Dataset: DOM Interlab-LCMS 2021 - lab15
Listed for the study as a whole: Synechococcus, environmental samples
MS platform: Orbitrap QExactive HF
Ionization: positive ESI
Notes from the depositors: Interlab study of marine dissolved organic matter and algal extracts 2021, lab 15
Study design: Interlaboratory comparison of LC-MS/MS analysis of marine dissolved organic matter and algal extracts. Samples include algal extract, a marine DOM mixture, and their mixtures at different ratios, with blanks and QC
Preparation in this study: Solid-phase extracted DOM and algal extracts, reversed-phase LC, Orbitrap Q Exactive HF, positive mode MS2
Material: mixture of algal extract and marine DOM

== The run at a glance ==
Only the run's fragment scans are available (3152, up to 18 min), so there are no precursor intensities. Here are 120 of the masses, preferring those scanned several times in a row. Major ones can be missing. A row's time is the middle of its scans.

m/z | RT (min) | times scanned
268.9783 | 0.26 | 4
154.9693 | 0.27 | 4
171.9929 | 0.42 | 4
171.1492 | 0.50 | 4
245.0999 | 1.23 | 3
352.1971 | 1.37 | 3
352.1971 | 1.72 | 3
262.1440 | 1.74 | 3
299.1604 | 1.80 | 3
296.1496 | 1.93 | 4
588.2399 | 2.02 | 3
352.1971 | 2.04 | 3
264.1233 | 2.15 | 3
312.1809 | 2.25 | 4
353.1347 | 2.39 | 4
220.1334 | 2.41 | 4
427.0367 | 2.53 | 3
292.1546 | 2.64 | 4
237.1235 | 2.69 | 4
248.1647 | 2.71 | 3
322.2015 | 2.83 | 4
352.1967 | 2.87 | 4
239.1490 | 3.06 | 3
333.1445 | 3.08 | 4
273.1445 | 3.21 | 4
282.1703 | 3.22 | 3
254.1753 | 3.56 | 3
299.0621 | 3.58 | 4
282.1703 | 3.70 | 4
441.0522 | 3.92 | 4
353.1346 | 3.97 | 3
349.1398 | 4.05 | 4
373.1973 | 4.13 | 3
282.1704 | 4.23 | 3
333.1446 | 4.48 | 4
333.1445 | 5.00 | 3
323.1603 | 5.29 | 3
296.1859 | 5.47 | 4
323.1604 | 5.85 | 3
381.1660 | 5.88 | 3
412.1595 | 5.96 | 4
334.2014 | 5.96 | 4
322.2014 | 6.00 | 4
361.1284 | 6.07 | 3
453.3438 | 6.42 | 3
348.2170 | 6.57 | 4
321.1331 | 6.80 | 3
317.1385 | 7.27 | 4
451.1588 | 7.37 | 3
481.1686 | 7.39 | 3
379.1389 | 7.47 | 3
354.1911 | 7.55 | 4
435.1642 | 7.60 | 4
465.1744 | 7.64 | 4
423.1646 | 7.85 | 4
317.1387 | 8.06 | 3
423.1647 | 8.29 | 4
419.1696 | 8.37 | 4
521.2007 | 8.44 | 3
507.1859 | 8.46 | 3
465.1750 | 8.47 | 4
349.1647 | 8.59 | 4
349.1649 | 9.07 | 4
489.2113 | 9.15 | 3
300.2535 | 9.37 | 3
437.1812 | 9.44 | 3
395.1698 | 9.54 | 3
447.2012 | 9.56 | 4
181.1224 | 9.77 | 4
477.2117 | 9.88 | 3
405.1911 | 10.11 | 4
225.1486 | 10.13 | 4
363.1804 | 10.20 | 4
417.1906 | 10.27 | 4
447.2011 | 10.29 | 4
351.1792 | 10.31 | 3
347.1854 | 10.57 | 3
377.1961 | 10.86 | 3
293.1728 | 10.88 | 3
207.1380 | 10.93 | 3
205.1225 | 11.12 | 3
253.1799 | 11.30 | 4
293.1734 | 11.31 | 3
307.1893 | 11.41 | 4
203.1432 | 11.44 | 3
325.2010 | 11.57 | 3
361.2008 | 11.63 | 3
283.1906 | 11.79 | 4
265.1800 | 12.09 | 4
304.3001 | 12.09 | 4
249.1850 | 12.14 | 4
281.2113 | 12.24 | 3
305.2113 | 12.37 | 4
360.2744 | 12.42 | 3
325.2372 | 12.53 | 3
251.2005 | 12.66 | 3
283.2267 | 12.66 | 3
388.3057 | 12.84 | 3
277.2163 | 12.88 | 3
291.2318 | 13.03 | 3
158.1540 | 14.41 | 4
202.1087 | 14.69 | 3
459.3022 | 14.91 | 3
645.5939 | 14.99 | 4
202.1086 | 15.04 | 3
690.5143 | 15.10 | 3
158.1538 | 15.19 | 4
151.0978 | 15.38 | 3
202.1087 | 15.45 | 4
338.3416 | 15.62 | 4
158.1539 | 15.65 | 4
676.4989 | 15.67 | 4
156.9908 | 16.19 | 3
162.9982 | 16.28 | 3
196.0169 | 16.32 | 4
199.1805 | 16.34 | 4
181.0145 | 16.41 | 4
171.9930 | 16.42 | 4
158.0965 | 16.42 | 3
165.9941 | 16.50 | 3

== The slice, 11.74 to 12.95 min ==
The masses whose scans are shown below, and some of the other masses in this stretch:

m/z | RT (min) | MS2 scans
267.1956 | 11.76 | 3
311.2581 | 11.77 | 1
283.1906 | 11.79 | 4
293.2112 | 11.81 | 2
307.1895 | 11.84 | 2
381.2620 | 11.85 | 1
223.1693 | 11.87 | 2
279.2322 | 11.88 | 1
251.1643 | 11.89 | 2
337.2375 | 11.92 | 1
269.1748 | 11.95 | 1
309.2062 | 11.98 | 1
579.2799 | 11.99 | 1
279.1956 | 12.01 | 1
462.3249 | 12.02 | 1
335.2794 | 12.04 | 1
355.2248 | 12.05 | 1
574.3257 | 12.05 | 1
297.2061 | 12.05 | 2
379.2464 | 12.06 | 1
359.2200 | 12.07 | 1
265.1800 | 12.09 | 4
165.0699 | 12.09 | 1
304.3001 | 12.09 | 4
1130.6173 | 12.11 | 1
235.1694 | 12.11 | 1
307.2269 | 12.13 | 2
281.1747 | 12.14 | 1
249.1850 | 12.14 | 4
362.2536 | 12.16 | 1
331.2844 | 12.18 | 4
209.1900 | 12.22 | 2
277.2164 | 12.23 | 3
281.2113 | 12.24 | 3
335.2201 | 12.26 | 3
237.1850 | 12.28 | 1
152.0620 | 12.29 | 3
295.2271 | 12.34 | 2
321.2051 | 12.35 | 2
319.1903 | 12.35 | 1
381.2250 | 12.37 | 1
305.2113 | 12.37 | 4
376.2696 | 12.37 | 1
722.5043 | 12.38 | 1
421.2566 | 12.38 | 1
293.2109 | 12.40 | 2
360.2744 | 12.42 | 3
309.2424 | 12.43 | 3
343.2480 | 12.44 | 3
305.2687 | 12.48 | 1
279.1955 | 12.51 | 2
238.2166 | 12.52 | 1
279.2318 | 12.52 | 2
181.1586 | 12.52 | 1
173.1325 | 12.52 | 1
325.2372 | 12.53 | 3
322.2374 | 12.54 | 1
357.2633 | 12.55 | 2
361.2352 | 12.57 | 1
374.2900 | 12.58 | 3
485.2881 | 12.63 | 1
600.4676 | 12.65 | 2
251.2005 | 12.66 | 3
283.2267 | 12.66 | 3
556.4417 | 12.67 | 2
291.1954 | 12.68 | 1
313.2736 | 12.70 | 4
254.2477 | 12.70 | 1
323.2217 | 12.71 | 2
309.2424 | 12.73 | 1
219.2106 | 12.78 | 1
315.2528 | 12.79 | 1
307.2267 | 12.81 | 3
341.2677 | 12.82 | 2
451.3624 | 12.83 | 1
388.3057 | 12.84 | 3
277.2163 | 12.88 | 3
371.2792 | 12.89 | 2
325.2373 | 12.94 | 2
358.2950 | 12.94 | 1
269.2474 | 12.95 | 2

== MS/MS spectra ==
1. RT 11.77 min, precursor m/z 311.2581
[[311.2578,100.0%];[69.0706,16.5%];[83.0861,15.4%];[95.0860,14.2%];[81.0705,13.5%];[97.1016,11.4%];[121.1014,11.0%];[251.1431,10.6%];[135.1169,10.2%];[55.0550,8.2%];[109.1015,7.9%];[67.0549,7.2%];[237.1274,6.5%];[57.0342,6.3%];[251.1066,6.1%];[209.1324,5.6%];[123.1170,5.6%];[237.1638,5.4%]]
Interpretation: Ion C19H35O3+, likely [M+H-H2O]+ of C19H36O4; structure open. Class: Glycerolipids.
Fragment ions:
- 55.0550 C4H7+
- 57.0342 C3H5O+
- 67.0549 C5H7+
- 69.0706 C5H9+
- 81.0705 C6H9+
- 83.0861 C6H11+
- 95.0860 C7H11+
- 97.1016 C7H13+
- 109.1015 C8H13+
- 121.1014 C9H13+
- 123.1170 C9H15+
- 135.1169 C10H15+
- 311.2578 precursor

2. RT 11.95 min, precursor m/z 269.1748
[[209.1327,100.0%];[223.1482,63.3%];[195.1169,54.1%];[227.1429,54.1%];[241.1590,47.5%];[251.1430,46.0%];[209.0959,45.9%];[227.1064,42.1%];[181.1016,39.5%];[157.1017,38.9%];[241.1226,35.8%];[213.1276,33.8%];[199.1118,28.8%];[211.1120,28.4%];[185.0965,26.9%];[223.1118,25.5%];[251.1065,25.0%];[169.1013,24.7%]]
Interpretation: Ion formula C15H25O4+; adduct and structure open. This ion alone may not settle the call.

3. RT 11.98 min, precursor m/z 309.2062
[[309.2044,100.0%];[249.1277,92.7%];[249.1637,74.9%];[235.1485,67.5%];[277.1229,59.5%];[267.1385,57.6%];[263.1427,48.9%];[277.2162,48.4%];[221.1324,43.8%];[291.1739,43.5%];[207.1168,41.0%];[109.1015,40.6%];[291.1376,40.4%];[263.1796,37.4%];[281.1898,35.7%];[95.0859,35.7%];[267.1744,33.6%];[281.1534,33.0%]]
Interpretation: Ion formula probably C18H29O4+. This ion alone may not settle the call.

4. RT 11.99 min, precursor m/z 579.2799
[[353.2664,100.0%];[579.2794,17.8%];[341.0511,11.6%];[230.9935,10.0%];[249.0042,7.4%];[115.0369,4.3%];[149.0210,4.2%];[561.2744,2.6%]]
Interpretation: Probably SQMG 16:0, C25H48O11S, as [M+Na]+.
Fragment ions:
- 115.0369 C3H8NaO3+
- 341.0511 C9H18NaO10S+
- 353.2664 C19H38NaO4+
- 579.2794 precursor

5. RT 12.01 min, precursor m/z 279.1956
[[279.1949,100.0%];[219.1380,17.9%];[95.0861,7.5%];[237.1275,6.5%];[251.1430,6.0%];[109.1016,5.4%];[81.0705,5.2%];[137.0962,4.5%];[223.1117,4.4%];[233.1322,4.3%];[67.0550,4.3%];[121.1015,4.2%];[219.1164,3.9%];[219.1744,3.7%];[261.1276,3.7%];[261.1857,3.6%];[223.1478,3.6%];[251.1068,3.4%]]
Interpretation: Ion formula probably C17H27O3+.
Fragment ions:
- 67.0550 C5H7+
- 81.0705 C6H9+
- 95.0861 C7H11+
- 109.1016 C8H13+
- 121.1015 C9H13+
- 137.0962 C9H13O+
- 219.1380 C14H19O2+ loss of C3H8O
- 219.1744 C15H23O+ loss of C2H4O2
- 261.1857 C17H25O2+ loss of H2O
- 279.1949 precursor

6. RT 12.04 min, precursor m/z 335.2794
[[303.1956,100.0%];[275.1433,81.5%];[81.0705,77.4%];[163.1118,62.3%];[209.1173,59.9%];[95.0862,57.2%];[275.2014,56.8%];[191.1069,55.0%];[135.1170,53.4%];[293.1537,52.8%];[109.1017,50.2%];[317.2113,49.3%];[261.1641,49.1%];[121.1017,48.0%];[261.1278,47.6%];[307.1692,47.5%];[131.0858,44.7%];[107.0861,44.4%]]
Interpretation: Ion formula probably C18H39O5+. The call may need more than this one scan.

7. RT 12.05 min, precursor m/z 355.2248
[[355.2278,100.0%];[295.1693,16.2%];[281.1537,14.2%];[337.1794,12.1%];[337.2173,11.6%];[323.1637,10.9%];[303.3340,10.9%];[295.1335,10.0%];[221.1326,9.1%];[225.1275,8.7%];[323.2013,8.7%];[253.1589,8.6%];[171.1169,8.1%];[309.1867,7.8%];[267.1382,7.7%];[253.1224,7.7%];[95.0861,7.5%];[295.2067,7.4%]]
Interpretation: Reads as metal adduct ion.

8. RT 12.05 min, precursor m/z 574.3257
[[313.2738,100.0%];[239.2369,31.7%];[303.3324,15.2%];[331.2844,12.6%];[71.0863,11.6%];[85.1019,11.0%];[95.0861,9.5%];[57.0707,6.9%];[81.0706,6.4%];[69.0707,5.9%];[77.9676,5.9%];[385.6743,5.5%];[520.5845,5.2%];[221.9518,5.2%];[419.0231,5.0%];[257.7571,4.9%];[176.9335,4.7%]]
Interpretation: Appears at about the same time as scan 4, and the two masses fit one molecule, C25H48O11S, as [M+Na]+ there and [M+NH4]+ here. Tentatively the lipid SQMG 16:0 (C25H48O11S, [M+NH4]+).
Fragment ions:
- 57.0707 C4H9+
- 69.0707 C5H9+
- 71.0863 C5H11+
- 81.0706 C6H9+
- 85.1019 C6H13+
- 95.0861 C7H11+
- 239.2369 C16H31O+
- 313.2738 C19H37O3+
- 331.2844 C19H39O4+

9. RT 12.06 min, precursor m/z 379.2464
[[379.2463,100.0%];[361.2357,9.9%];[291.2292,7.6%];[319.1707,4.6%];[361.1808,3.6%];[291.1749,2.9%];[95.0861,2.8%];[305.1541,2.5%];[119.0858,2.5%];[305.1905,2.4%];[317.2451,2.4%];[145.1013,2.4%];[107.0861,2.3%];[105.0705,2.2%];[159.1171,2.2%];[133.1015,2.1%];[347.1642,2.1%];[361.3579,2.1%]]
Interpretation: Ion formula probably C20H36NaO5+. This scan alone may not settle the call.
Fragment ions:
- 95.0861 C7H11+
- 105.0705 C8H9+
- 107.0861 C8H11+
- 119.0858 C9H11+
- 133.1015 C10H13+
- 145.1013 C11H13+
- 159.1171 C12H15+
- 291.2292 C17H32NaO2+ loss of C3H4O3
- 317.2451 C19H34NaO2+ loss of CH2O3
- 361.2357 C20H34NaO4+ loss of H2O
- 379.2463 precursor

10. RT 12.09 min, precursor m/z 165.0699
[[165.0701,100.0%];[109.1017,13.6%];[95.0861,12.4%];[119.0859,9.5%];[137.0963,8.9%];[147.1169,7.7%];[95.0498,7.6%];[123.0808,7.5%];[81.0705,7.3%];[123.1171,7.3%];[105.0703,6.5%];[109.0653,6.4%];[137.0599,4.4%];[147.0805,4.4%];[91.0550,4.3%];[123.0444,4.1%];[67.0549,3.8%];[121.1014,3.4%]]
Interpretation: No confident match or formula.

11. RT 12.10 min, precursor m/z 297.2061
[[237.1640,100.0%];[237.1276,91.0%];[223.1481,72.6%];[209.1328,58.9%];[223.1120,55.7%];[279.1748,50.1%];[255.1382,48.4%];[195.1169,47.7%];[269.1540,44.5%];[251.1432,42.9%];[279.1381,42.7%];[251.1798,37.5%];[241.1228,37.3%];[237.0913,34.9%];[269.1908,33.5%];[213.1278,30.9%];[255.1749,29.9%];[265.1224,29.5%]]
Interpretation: Ion formula C17H29O4+; adduct and structure open. This ion alone may not settle the call.

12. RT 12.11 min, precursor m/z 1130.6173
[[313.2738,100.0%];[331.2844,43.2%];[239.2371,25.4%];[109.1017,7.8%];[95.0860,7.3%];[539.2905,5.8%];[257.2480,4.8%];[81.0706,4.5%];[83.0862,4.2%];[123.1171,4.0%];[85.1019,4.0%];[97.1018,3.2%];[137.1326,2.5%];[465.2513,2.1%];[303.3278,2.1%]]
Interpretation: Tentatively the lipid SQMG 16:0 (C25H48O11S, [2M+NH4]+). This ion alone may not settle the call.
Fragment ions:
- 81.0706 C6H9+
- 83.0862 C6H11+
- 85.1019 C6H13+
- 95.0860 C7H11+
- 109.1017 C8H13+
- 123.1171 C9H15+
- 239.2371 C16H31O+
- 257.2480 C16H33O2+
- 313.2738 C19H37O3+
- 331.2844 C19H39O4+

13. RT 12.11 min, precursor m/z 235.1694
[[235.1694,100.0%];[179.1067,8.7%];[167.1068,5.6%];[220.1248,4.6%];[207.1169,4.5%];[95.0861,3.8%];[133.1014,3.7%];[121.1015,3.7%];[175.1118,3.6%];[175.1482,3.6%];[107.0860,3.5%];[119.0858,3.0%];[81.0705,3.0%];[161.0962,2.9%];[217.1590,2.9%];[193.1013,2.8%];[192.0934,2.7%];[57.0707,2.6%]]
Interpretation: Ion C15H23O2+, likely [M+H]+ of C15H22O2; structure open.
Structure candidates for C15H22O2 [M+H]+, most likely first:
- Valerenic acid, CC(=CC1CCC(C)C2CCC(C)=C12)C(=O)O (45%)
- Zizanoic acid, C=C1C2CCC(C(=O)O)C23CCC(C3)C1(C)C (6%)
- CC1CCC2C(C(=O)O)=CC3CC(C)(C)CC132 (5%)
- other (44%)
Fragment ions:
- 57.0707 C4H9+
- 81.0705 C6H9+
- 95.0861 C7H11+
- 107.0860 C8H11+
- 119.0858 C9H11+
- 121.1015 C9H13+
- 133.1014 C10H13+
- 161.0962 C11H13O+ loss of C4H10O
- 167.1068 C10H15O2+ loss of C5H8
- 175.1118 C12H15O+ loss of C3H8O
- 175.1482 C13H19+ loss of C2H4O2
- 179.1067 C11H15O2+ loss of C4H8
- 217.1590 C15H21O+ loss of H2O
- 235.1694 precursor

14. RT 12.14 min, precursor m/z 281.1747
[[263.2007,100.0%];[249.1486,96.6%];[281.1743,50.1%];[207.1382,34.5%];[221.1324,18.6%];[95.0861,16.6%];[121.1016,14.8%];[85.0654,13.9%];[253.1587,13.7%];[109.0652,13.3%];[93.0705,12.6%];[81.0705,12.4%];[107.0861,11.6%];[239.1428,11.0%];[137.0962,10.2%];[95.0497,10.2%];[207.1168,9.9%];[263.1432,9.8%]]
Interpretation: Ion formula C16H25O4+; adduct and structure open.
Fragment ions:
- 81.0705 C6H9+
- 85.0654 C5H9O+
- 93.0705 C7H9+
- 95.0497 C6H7O+
- 95.0861 C7H11+
- 107.0861 C8H11+
- 109.0652 C7H9O+
- 121.1016 C9H13+
- 137.0962 C9H13O+
- 207.1382 C13H19O2+ loss of C3H6O2
- 249.1486 C15H21O3+ loss of CH4O
- 281.1743 precursor

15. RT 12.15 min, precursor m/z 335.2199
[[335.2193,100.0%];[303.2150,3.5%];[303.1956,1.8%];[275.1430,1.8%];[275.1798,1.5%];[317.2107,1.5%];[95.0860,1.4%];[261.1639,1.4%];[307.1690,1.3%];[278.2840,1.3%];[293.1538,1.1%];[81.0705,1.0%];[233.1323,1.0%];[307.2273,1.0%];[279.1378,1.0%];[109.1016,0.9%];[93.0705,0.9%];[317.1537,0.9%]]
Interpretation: Mass differences fit H2O to 317.2107, CH4O to 303.1956. Fragments with one fitting formula: 109.1016 C8H13+, 95.0860 C7H11+, 93.0705 C7H9+, 81.0705 C6H9+.

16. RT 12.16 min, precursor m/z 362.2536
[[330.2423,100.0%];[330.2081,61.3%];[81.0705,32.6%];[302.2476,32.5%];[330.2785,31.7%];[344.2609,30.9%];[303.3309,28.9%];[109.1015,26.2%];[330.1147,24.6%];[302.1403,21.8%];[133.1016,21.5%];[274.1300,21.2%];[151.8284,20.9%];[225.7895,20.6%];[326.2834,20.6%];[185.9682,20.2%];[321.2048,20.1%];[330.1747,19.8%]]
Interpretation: Fragments with one fitting formula: 133.1016 C10H13+, 109.1015 C8H13+, 81.0705 C6H9+.

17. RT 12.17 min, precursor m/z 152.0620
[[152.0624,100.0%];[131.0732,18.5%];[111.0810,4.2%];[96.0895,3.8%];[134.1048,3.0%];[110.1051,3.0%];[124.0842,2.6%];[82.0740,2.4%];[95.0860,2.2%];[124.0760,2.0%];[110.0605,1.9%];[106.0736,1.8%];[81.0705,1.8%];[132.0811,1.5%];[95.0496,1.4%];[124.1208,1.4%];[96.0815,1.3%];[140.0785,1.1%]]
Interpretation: Unassigned.

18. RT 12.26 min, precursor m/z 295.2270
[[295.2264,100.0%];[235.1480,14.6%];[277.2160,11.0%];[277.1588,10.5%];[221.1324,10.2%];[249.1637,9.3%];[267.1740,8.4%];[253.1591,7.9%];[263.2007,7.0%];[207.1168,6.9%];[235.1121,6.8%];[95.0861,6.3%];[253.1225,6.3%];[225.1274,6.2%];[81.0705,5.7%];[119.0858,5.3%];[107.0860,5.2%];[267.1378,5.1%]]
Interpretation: Ion formula C18H31O3+; adduct and structure open. This scan alone may not settle the call.

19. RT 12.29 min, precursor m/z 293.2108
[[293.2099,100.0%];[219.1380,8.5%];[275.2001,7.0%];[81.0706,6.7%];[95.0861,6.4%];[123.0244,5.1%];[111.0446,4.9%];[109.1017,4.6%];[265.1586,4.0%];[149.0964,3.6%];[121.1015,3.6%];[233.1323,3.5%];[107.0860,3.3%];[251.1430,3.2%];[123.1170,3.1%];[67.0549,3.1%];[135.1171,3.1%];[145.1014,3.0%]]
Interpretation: Mass differences fit H2O to 275.2001. Fragments with one fitting formula: 149.0964 C10H13O+, 145.1014 C11H13+, 135.1171 C10H15+, 123.1170 C9H15+, 121.1015 C9H13+, 111.0446 C6H7O2+, 109.1017 C8H13+, 107.0860 C8H11+, 95.0861 C7H11+.

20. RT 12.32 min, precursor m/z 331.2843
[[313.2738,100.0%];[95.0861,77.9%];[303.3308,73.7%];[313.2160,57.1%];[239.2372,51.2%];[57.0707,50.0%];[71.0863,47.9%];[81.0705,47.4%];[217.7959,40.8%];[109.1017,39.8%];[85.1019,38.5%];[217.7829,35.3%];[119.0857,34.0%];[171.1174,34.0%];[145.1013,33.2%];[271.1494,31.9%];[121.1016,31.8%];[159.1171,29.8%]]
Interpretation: Probably MG 16:0, C19H38O4, as [M+H]+.
Fragment ions:
- 57.0707 C4H9+
- 71.0863 C5H11+
- 81.0705 C6H9+
- 85.1019 C6H13+
- 95.0861 C7H11+
- 109.1017 C8H13+
- 119.0857 C9H11+
- 121.1016 C9H13+
- 145.1013 C11H13+
- 159.1171 C12H15+
- 239.2372 C16H31O+ loss of C3H8O3
- 313.2738 C19H37O3+ loss of H2O

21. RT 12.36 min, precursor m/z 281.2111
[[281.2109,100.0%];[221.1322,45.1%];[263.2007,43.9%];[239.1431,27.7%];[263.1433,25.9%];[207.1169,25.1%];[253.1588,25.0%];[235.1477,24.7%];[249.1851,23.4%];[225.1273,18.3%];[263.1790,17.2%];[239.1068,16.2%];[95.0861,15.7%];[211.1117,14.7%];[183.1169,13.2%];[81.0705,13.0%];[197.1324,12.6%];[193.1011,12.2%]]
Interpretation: Ion formula C17H29O3+; adduct and structure open.

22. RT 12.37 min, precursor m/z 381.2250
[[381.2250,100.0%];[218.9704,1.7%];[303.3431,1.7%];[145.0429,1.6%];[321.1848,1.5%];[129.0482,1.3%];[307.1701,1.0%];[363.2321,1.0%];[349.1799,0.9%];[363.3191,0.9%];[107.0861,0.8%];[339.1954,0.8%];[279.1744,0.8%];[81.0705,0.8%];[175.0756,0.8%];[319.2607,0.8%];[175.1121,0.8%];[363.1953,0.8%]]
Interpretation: Ion formula probably C19H34NaO6+. This ion alone may not settle the call.

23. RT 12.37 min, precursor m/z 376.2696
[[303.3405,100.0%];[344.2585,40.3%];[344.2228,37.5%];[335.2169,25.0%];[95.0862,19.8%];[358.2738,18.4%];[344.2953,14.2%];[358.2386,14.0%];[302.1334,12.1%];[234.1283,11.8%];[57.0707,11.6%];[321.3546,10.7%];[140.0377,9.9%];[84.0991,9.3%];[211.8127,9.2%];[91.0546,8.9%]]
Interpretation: Fragments with one fitting formula: 95.0862 C7H11+, 91.0546 C7H7+.

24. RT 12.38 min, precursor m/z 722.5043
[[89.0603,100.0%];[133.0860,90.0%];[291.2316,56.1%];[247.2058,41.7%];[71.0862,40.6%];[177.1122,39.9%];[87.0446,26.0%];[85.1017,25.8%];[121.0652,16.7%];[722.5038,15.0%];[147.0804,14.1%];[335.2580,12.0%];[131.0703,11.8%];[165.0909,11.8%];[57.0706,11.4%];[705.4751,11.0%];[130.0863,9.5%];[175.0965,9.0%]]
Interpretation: Tentatively CCCCCCCCCc1ccc(OCCOCCOCCOCCOCCOCCOCCOCCOCCOCCOCCO)cc1 or a related isomer (C37H68O12, [M+NH4]+). Class: Phenol ethers.
Structure candidates for C37H68O12 [M+NH4]+, most likely first:
- CCCCCCCCCc1ccc(OCCOCCOCCOCCOCCOCCOCCOCCOCCOCCOCCO)cc1 (37%)
- CCCCCCC(C)(C)c1ccc(OCCOCCOCCOCCOCCOCCOCCOCCOCCOCCOCCO)cc1 (11%)
- CCC(C)CCC(CC)c1ccc(OCCOCCOCCOCCOCCOCCOCCOCCOCCOCCOCCO)cc1 (6%)
- other (46%)
Fragment ions:
- 57.0706 C4H9+
- 71.0862 C5H11+
- 85.1017 C6H13+
- 87.0446 C4H7O2+
- 89.0603 C4H9O2+
- 121.0652 C8H9O+
- 131.0703 C6H11O3+
- 133.0860 C6H13O3+
- 147.0804 C10H11O+
- 165.0909 C10H13O2+
- 175.0965 C8H15O4+
- 177.1122 C8H17O4+
- 247.2058 C17H27O+
- 291.2316 C19H31O2+
- 335.2580 C21H35O3+
- 722.5038 precursor

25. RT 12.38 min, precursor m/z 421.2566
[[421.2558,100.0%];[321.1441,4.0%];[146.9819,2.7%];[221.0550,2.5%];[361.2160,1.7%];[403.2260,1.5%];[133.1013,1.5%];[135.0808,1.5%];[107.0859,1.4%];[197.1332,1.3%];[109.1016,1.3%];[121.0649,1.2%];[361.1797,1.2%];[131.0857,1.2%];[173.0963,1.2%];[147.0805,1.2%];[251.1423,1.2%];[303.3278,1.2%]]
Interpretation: Fragments with one fitting formula: 147.0805 C10H11O+, 135.0808 C9H11O+, 133.1013 C10H13+, 131.0857 C10H11+, 121.0649 C8H9O+, 109.1016 C8H13+, 107.0859 C8H11+.

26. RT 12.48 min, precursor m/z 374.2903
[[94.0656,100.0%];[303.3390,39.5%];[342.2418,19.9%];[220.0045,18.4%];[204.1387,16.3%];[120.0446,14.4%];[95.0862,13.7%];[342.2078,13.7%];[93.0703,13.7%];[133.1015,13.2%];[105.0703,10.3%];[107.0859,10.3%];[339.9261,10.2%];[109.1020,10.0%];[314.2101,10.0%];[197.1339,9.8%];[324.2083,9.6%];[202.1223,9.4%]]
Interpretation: Ion formula probably C20H40NO5+. This ion alone may not settle the call.
Fragment ions:
- 93.0703 C7H9+
- 95.0862 C7H11+
- 105.0703 C8H9+
- 107.0859 C8H11+
- 109.1020 C8H13+
- 133.1015 C10H13+
- 197.1339 C15H17+
- 202.1223 C13H16NO+
- 204.1387 C13H18NO+

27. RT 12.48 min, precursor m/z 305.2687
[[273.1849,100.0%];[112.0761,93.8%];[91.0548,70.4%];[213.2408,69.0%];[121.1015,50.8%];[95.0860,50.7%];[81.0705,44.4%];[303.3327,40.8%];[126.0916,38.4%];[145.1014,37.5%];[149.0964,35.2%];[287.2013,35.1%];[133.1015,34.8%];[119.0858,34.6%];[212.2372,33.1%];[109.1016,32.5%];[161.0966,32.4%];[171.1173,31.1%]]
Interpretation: Fragments with one fitting formula: 95.0860 C7H11+, 91.0548 C7H7+, 81.0705 C6H9+. Possible markers: 91.0548 (benzyl or tropylium).

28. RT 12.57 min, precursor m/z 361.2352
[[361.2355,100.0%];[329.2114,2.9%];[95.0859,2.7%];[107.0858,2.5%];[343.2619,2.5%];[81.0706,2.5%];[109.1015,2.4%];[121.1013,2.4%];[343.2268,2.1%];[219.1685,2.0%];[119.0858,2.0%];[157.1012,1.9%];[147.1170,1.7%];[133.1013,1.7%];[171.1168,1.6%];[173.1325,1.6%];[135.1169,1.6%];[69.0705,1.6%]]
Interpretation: Ion formula probably C20H34NaO4+. This ion alone may not settle the call.
Fragment ions:
- 69.0705 C5H9+
- 81.0706 C6H9+
- 95.0859 C7H11+
- 107.0858 C8H11+
- 109.1015 C8H13+
- 119.0858 C9H11+
- 121.1013 C9H13+
- 133.1013 C10H13+
- 135.1169 C10H15+
- 147.1170 C11H15+
- 157.1012 C12H13+
- 171.1168 C13H15+
- 173.1325 C13H17+
- 361.2355 precursor

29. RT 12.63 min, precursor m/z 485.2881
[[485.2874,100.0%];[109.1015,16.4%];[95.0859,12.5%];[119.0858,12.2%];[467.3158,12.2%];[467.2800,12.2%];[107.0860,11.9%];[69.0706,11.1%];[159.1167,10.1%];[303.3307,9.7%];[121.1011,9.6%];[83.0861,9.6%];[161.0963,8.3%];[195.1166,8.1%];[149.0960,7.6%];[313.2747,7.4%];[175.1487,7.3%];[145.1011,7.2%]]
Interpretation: Ion formula probably C22H46O9P+. This ion alone may not settle the call.
Fragment ions:
- 69.0706 C5H9+
- 83.0861 C6H11+
- 95.0859 C7H11+
- 107.0860 C8H11+
- 109.1015 C8H13+
- 119.0858 C9H11+
- 121.1011 C9H13+
- 145.1011 C11H13+
- 149.0960 C10H13O+
- 159.1167 C12H15+
- 161.0963 C11H13O+
- 175.1487 C13H19+
- 195.1166 C15H15+
- 313.2747 C19H37O3+
- 485.2874 precursor

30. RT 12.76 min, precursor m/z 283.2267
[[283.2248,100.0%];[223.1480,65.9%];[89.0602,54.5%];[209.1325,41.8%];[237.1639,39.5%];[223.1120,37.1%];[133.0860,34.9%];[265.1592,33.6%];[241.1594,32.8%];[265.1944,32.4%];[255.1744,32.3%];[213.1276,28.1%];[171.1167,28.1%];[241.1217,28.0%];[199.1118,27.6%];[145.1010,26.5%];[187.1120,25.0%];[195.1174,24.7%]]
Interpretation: Ion C17H31O3+, likely [M+H]+ of C17H30O3; structure open.

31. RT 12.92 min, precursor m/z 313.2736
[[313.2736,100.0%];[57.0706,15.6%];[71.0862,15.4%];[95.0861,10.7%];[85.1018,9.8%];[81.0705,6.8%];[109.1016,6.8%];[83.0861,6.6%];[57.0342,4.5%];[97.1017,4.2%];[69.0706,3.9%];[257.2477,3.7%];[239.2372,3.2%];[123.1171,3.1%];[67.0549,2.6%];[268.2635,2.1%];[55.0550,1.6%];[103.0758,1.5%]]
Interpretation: Probably MG 16:0, C19H38O4, as [M+H-H2O]+.
Fragment ions:
- 55.0550 C4H7+
- 57.0342 C3H5O+
- 57.0706 C4H9+
- 67.0549 C5H7+
- 69.0706 C5H9+
- 71.0862 C5H11+
- 81.0705 C6H9+
- 83.0861 C6H11+
- 85.1018 C6H13+
- 95.0861 C7H11+
- 97.1017 C7H13+
- 103.0758 C5H11O2+
- 109.1016 C8H13+
- 123.1171 C9H15+
- 239.2372 C16H31O+ loss of C3H6O2
- 257.2477 C16H33O2+ loss of C3H4O
- 313.2736 precursor

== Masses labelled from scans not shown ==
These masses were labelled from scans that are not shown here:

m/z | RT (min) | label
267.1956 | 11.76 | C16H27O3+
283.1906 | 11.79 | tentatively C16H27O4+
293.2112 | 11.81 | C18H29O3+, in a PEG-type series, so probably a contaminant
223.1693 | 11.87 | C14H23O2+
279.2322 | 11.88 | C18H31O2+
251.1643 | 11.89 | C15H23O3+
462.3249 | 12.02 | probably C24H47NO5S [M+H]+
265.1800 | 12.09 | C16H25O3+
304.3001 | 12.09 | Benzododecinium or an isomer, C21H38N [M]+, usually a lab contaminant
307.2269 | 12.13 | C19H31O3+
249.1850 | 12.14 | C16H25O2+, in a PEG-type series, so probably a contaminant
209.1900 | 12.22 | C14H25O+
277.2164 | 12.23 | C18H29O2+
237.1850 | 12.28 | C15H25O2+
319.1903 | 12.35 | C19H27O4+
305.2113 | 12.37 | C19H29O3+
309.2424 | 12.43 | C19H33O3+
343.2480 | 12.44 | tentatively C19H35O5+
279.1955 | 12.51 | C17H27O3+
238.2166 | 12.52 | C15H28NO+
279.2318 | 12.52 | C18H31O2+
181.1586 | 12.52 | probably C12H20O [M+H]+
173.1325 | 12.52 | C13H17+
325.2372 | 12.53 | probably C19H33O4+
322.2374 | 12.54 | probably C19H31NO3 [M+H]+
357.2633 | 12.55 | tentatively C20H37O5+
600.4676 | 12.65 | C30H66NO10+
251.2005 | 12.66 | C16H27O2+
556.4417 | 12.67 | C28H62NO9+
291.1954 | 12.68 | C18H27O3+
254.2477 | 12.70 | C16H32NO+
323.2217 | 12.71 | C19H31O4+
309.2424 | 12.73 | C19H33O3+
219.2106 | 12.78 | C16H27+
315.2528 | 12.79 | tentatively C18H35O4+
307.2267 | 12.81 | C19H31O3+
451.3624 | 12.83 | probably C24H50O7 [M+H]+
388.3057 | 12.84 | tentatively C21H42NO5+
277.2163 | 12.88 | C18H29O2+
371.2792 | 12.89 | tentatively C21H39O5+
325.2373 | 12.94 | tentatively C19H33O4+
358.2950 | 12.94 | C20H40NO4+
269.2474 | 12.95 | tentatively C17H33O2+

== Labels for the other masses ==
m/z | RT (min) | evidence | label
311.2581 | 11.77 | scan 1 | probably C19H36O4 [M+H-H2O]+
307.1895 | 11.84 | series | probably an ethoxylated polymer, one of a series 44.026 Da apart in neutral mass
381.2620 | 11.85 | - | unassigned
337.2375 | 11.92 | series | probably an ethoxylated polymer, one of a series 44.026 Da apart in neutral mass
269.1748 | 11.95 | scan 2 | probably C15H25O4+
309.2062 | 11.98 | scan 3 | tentatively C18H29O4+
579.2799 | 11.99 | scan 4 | likely SQMG 16:0, C25H48O11S [M+Na]+
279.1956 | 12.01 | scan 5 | tentatively C17H27O3+
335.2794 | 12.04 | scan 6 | tentatively C18H39O5+
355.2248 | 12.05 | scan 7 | probably a metal adduct ion
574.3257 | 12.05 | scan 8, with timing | probably [M+NH4]+ of the molecule that gives 579.2799 (likely SQMG 16:0)
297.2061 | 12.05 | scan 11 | probably C17H29O4+
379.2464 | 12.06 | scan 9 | tentatively C20H36NaO5+
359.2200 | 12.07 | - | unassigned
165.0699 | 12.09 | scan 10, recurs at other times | unassigned (perhaps background, or a peak's tail)
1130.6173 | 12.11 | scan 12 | tentatively SQMG 16:0, C25H48O11S [2M+NH4]+
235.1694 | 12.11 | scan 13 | probably C15H22O2 [M+H]+
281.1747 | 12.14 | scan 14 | C16H25O4+
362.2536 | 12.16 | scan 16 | unassigned
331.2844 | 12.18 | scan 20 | likely MG 16:0, C19H38O4 [M+H]+
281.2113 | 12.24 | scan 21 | probably C17H29O3+
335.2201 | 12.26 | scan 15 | unassigned
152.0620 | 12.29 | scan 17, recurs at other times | unassigned (perhaps background, or a peak's tail)
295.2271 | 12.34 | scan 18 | probably C18H31O3+
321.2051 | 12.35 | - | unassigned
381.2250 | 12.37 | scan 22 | tentatively C19H34NaO6+
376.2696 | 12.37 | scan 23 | unassigned
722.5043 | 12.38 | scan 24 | tentatively CCCCCCCCCc1ccc(OCCOCCOCCOCCOCCOCCOCCOCCOCCOCCOCCO)cc1 or an isomer, C37H68O12 [M+NH4]+, usually a lab contaminant
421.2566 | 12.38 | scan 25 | unassigned
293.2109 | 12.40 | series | probably an ethoxylated polymer, one of a series 44.026 Da apart in neutral mass
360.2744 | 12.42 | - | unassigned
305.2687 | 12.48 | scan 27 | unassigned
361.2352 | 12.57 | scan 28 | tentatively C20H34NaO4+
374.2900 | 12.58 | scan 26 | tentatively C20H40NO5+
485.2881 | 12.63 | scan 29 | tentatively C22H46O9P+
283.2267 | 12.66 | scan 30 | probably C17H30O3 [M+H]+
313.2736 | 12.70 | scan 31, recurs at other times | likely MG 16:0, C19H38O4 [M+H-H2O]+ (perhaps background, or a peak's tail)
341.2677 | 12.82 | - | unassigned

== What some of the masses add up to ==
- At 11.99 min, 2 masses probably come from one molecule, likely SQMG 16:0 (C25H48O11S): 579.2799 [M+Na]+ and 574.3257 [M+NH4]+.